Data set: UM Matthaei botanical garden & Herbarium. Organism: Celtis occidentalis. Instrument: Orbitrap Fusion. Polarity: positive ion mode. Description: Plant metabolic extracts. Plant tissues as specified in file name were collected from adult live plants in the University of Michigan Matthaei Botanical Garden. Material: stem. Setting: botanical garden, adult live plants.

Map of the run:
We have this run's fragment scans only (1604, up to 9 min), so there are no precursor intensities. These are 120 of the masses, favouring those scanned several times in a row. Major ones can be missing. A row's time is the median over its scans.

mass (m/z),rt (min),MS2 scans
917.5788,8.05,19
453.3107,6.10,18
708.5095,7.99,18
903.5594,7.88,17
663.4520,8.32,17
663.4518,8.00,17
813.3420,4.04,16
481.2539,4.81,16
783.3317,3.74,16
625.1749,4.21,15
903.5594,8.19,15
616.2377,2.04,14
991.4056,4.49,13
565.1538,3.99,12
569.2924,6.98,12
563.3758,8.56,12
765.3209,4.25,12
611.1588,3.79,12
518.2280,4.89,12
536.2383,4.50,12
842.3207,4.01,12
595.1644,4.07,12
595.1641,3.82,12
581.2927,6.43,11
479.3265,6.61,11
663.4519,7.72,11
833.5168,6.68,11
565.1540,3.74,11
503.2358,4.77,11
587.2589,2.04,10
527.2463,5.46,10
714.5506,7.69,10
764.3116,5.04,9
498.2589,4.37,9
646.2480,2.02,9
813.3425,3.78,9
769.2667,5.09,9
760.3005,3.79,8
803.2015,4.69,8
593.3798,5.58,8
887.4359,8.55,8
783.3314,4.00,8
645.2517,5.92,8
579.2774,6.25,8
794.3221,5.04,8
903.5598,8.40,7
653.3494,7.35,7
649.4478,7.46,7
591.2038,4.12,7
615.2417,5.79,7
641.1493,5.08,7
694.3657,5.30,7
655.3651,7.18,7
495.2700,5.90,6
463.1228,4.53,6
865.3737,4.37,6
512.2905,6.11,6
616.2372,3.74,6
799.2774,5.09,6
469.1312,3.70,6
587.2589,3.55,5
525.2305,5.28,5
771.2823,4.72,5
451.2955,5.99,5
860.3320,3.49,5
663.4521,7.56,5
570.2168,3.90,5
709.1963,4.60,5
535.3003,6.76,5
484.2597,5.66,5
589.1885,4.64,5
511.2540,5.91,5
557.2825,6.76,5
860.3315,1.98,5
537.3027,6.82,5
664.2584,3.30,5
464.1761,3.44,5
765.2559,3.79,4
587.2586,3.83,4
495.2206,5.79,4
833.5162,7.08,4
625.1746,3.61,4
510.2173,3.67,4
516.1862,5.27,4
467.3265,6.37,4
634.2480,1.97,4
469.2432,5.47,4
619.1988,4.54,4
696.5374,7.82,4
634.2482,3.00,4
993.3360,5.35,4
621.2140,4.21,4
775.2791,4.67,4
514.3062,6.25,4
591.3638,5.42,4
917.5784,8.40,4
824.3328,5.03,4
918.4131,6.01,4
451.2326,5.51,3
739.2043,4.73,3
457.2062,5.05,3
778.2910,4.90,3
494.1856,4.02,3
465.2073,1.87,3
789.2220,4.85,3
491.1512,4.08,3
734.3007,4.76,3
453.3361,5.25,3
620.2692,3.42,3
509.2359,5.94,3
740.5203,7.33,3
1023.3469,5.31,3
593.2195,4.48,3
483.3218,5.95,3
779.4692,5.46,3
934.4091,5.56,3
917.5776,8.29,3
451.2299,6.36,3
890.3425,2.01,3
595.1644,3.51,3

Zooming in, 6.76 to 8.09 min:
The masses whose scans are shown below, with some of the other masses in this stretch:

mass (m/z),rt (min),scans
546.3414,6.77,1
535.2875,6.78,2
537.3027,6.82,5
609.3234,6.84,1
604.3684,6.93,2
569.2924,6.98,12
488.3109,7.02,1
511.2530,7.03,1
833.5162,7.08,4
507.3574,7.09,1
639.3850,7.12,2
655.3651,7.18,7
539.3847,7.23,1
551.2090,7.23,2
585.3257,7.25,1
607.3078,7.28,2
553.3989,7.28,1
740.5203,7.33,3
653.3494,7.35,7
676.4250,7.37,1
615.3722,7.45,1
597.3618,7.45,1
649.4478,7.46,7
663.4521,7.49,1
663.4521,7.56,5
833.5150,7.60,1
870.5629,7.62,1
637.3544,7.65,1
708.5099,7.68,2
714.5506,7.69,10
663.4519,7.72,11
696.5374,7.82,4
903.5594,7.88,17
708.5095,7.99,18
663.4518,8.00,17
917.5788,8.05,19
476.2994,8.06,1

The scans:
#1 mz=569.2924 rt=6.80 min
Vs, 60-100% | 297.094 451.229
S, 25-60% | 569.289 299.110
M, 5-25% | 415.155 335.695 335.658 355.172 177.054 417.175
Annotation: Best ion formula, uncertain: C29H45O11+. A better scan would help confirm this.

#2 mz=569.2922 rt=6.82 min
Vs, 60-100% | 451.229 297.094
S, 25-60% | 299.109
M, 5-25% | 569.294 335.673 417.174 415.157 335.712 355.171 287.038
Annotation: Best ion formula, uncertain: C29H45O11+. A better scan would help confirm this.

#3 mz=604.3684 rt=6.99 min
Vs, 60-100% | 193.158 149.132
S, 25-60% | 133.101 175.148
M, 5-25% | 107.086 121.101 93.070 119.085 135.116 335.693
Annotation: Best ion formula, uncertain: C30H54NO11+. Another ion of the same compound would help confirm this. Confidence 0.60.
Peak formulas, by exact mass:
  m/z 193.158 C13H21O+
  m/z 175.148 C13H19+
  m/z 149.132 C11H17+
  m/z 135.116 C10H15+
  m/z 133.101 C10H13+
  m/z 121.101 C9H13+
  m/z 119.085 C9H11+
  m/z 107.086 C8H11+
  m/z 93.070 C7H9+

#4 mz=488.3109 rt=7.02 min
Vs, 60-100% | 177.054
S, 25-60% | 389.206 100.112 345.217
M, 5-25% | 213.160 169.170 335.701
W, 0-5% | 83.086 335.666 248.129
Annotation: Formula candidates: C27H42N3O5+ 0.12. Small ions: 169.170 C10H21N2+, 100.112 C6H14N+.

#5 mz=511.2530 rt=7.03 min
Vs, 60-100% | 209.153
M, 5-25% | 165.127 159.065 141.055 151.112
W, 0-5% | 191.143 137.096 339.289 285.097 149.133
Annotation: Composition C26H39O10+; not identified further. Confidence 0.95. Class: Fatty Acyls.
Peak formulas, by exact mass:
  m/z 209.153 C13H21O2+
  m/z 191.143 C13H19O+
  m/z 165.127 C11H17O+
  m/z 159.065 C7H11O4+
  m/z 151.112 C10H15O+
  m/z 141.055 C7H9O3+
  m/z 137.096 C9H13O+

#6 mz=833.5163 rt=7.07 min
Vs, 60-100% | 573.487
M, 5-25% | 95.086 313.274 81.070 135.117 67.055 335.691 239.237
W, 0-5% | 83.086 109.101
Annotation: Likely formula C43H77O13P ([M+H]+, ion C43H78O13P+). Confidence 0.96. Class: Glycerophospholipids.
Peak formulas, by exact mass:
  m/z 573.487 C37H65O4+
  m/z 313.274 C19H37O3+
  m/z 239.237 C16H31O+
  m/z 135.117 C10H15+
  m/z 109.101 C8H13+
  m/z 95.086 C7H11+
  m/z 83.086 C6H11+
  m/z 81.070 C6H9+
  m/z 67.055 C5H7+

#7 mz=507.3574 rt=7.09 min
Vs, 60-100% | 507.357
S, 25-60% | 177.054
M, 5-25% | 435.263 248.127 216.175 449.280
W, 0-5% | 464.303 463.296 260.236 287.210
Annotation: Formula candidates: C32H47N2O3+ 0.27.

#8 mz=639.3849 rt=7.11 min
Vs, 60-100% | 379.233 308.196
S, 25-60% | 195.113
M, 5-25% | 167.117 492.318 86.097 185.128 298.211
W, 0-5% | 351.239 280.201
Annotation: Best ion formula, uncertain: C34H51N6O6+. Confidence 0.82. Class: Carboxylic acids and derivatives.
Peak formulas, by exact mass:
  m/z 492.318 C25H42N5O5+
  m/z 379.233 C19H31N4O4+
  m/z 351.239 C18H31N4O3+
  m/z 308.196 C16H26N3O3+
  m/z 195.113 C10H15N2O2+
  m/z 185.128 C9H17N2O2+
  m/z 167.117 C9H15N2O+
  m/z 86.097 C5H12N+

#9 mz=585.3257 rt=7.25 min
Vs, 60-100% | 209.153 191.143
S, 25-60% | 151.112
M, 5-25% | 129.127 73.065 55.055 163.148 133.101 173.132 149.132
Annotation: Formula candidates: C30H49O11+ 0.58. The first would be C30H48O11 as [M+H]+. Under C30H49O11+: fragments: 209.153 C13H21O2+, 191.143 C13H19O+, 173.132 C13H17+, 163.148 C12H19+, 151.112 C10H15O+, 149.132 C11H17+, 133.101 C10H13+, 129.127 C8H17O+, 73.065 C4H9O+, 55.055 C4H7+.

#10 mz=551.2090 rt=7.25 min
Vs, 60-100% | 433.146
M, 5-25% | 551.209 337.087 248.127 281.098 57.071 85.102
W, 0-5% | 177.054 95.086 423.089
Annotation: Best ion formula, uncertain: C25H36NaO12+. Confidence 0.58.
Peak formulas, by exact mass:
  m/z 551.209 C25H36NaO12+ (precursor)
  m/z 433.146 C20H26NaO9+
  m/z 281.098 C12H18NaO6+
  m/z 177.054 C10H9O3+
  m/z 95.086 C7H11+
  m/z 85.102 C6H13+
  m/z 57.071 C4H9+

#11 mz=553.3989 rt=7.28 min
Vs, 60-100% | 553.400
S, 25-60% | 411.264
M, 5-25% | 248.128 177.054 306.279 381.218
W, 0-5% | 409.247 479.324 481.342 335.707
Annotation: Best ion formula, uncertain: C34H53N2O4+. Confidence 0.66.
Peak formulas, by exact mass:
  m/z 553.400 C34H53N2O4+ (precursor)
  m/z 481.342 C30H45N2O3+ (C4H8O lost)
  m/z 411.264 C25H35N2O3+
  m/z 409.247 C25H33N2O3+
  m/z 381.218 C23H29N2O3+
  m/z 306.279 C20H36NO+
  m/z 248.128 C14H18NO3+
  m/z 177.054 C10H9O3+

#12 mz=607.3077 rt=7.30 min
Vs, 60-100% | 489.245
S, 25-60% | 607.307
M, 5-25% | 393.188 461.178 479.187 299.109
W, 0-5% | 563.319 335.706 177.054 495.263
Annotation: Best ion formula, uncertain: C30H48NaO11+. Confidence 0.66.
Peak formulas, by exact mass:
  m/z 607.307 C30H48NaO11+ (precursor)
  m/z 489.245 C25H38NaO8+
  m/z 479.187 C22H32NaO10+
  m/z 461.178 C22H30NaO9+
  m/z 393.188 C19H30NaO7+
  m/z 299.109 C12H20NaO7+

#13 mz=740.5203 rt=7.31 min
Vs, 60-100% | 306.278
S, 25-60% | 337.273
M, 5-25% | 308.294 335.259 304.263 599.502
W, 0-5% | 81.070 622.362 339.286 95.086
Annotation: Tentatively LNAPE 18:2/N-18:2, CCCCCC=CCC=CCCCCCCCC(=O)NCCOP(=O)(O)OCC(O)COC(=O)CCCCCCCC=CCC=CCCCCC or a related isomer (C41H74NO8P, [M+H]+). Confidence 0.55. Class: Glycerophospholipids.
Peak formulas, by exact mass:
  m/z 599.502 C39H67O4+
  m/z 337.273 C21H37O3+
  m/z 335.259 C21H35O3+
  m/z 308.294 C20H38NO+
  m/z 306.278 C20H36NO+
  m/z 304.263 C20H34NO+

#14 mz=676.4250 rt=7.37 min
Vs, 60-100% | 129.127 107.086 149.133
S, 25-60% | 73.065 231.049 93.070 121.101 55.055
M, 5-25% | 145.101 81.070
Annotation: Formula candidates: C34H62NO12+ 0.22. Small ions: 149.133 C11H17+, 145.101 C11H13+, 121.101 C9H13+, 107.086 C8H11+, 93.070 C7H9+, 81.070 C6H9+, 73.065 C4H9O+, 55.055 C4H7+.

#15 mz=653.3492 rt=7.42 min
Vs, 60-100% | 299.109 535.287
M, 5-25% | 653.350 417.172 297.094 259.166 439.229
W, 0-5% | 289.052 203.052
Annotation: Formula candidates: C32H54NaO12+ 0.08.

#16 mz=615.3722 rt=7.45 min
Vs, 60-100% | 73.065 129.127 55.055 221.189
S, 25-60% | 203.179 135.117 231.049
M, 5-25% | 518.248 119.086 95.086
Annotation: Formula candidates: C32H55O11+ 0.22. Small ions: 135.117 C10H15+, 119.086 C9H11+, 95.086 C7H11+, 73.065 C4H9O+, 55.055 C4H7+.

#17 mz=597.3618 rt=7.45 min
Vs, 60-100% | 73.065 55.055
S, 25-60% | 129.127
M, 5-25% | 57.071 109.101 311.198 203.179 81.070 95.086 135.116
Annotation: Formula candidates: C32H53O10+ 0.36. Small ions: 135.116 C10H15+, 109.101 C8H13+, 95.086 C7H11+, 81.070 C6H9+, 73.065 C4H9O+, 57.071 C4H9+, 55.055 C4H7+.

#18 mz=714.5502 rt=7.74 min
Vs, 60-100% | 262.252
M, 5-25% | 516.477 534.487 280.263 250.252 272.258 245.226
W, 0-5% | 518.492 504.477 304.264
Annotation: Tentatively the lipid HexCer 34:2;O3 (C40H75NO9, [M+H]+). Confidence 0.51.
Peak formulas, by exact mass:
  m/z 534.487 C34H64NO3+
  m/z 518.492 C34H64NO2+
  m/z 516.477 C34H62NO2+
  m/z 504.477 C33H62NO2+
  m/z 304.264 C20H34NO+
  m/z 280.263 C18H34NO+
  m/z 272.258 C16H34NO2+
  m/z 262.252 C18H32N+
  m/z 250.252 C17H32N+
  m/z 245.226 C18H29+

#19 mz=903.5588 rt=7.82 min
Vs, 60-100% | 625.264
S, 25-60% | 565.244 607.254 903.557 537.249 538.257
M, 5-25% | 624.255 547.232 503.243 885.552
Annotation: Tentatively C=Cc1c(C)c2cc3nc(c4c5nc(cc6[nH]c(cc1[nH]2)c(C)c6CC)C(C)=C5C(=O)OC4(O)C(=O)OC)C(CCC(=O)OCC=C(C)CCCC(C)CCCC(C)CCCC(C)C)C3C or a related isomer (C55H74N4O7, [M+H]+). Confidence 0.62. Class: Tetrapyrroles and derivatives.
Peak formulas, by exact mass:
  m/z 903.557 C55H75N4O7+ (precursor)
  m/z 885.552 C55H73N4O6+ (H2O lost)
  m/z 625.264 C35H37N4O7+
  m/z 607.254 C35H35N4O6+
  m/z 565.244 C33H33N4O5+
  m/z 537.249 C32H33N4O4+

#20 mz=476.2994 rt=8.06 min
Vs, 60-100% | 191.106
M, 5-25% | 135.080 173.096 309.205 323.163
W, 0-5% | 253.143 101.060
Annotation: Likely CCCCOCCOCC(O)COc1ccc(C(C)(C)c2ccc(OCC3CO3)cc2)cc1 (C27H38O6, [M+NH4]+). Confidence 0.78. Class: Benzene and substituted derivatives.
Candidates for C27H38O6 [M+NH4]+, with the chance of each:
  CCCCOCCOCC(O)COc1ccc(C(C)(C)c2ccc(OCC3CO3)cc2)cc1, p=0.78
  not listed, p=0.22
Peak formulas, by exact mass:
  m/z 309.205 C18H29O4+ (*C(C)(C)c1ccc(OCC(O)COCCOCCCC)cc1)
  m/z 191.106 C12H15O2+ (*C(C)(C)c1ccc(OCC2CO2)cc1)
  m/z 173.096 C12H13O+
  m/z 135.080 C9H11O+

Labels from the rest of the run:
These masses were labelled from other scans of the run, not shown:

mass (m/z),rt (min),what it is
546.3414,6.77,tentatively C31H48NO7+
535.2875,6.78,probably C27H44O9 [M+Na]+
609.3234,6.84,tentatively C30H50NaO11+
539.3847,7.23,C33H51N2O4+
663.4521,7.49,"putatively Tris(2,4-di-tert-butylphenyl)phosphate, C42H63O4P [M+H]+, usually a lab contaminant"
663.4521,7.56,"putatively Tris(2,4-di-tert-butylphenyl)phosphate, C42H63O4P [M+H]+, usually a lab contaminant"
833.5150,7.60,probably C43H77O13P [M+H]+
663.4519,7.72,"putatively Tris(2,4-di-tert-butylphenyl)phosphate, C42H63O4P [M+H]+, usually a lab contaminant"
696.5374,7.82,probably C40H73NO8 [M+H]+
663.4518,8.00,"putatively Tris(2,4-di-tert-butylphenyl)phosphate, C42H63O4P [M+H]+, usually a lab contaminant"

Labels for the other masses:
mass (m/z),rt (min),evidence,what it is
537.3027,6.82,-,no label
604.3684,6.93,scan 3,tentatively C30H54NO11+
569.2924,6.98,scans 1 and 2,tentatively C29H45O11+
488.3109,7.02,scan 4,no label
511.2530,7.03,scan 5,C26H39O10+
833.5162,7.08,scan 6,probably C43H77O13P [M+H]+
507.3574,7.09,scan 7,no label
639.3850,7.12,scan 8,tentatively C34H51N6O6+
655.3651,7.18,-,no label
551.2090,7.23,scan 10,tentatively C25H36NaO12+
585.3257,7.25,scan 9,no label
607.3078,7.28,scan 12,tentatively C30H48NaO11+
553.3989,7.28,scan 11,tentatively C34H53N2O4+
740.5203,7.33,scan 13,"tentatively LNAPE 18:2/N-18:2 or an isomer, C41H74NO8P [M+H]+"
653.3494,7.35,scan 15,no label
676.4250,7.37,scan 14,no label
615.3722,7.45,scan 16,no label
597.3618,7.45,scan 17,no label
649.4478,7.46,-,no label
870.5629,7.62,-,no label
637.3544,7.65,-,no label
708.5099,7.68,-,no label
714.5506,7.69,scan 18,"tentatively HexCer 34:2;O3, C40H75NO9 [M+H]+"
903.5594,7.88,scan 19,"tentatively C=Cc1c(C)c2cc3nc(c4c5nc(cc6[nH]c(cc1[nH]2)c(C)c6CC)C(C)=C5C(=O)OC4(O)C(=O)OC)C(CCC(=O)OCC=C(C)CCCC(C)CCCC(C)CCCC(C)C)C3C or an isomer, C55H74N4O7 [M+H]+"
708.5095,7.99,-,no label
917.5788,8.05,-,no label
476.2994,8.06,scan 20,"likely CCCCOCCOCC(O)COc1ccc(C(C)(C)c2ccc(OCC3CO3)cc2)cc1, C27H38O6 [M+NH4]+, usually a lab contaminant"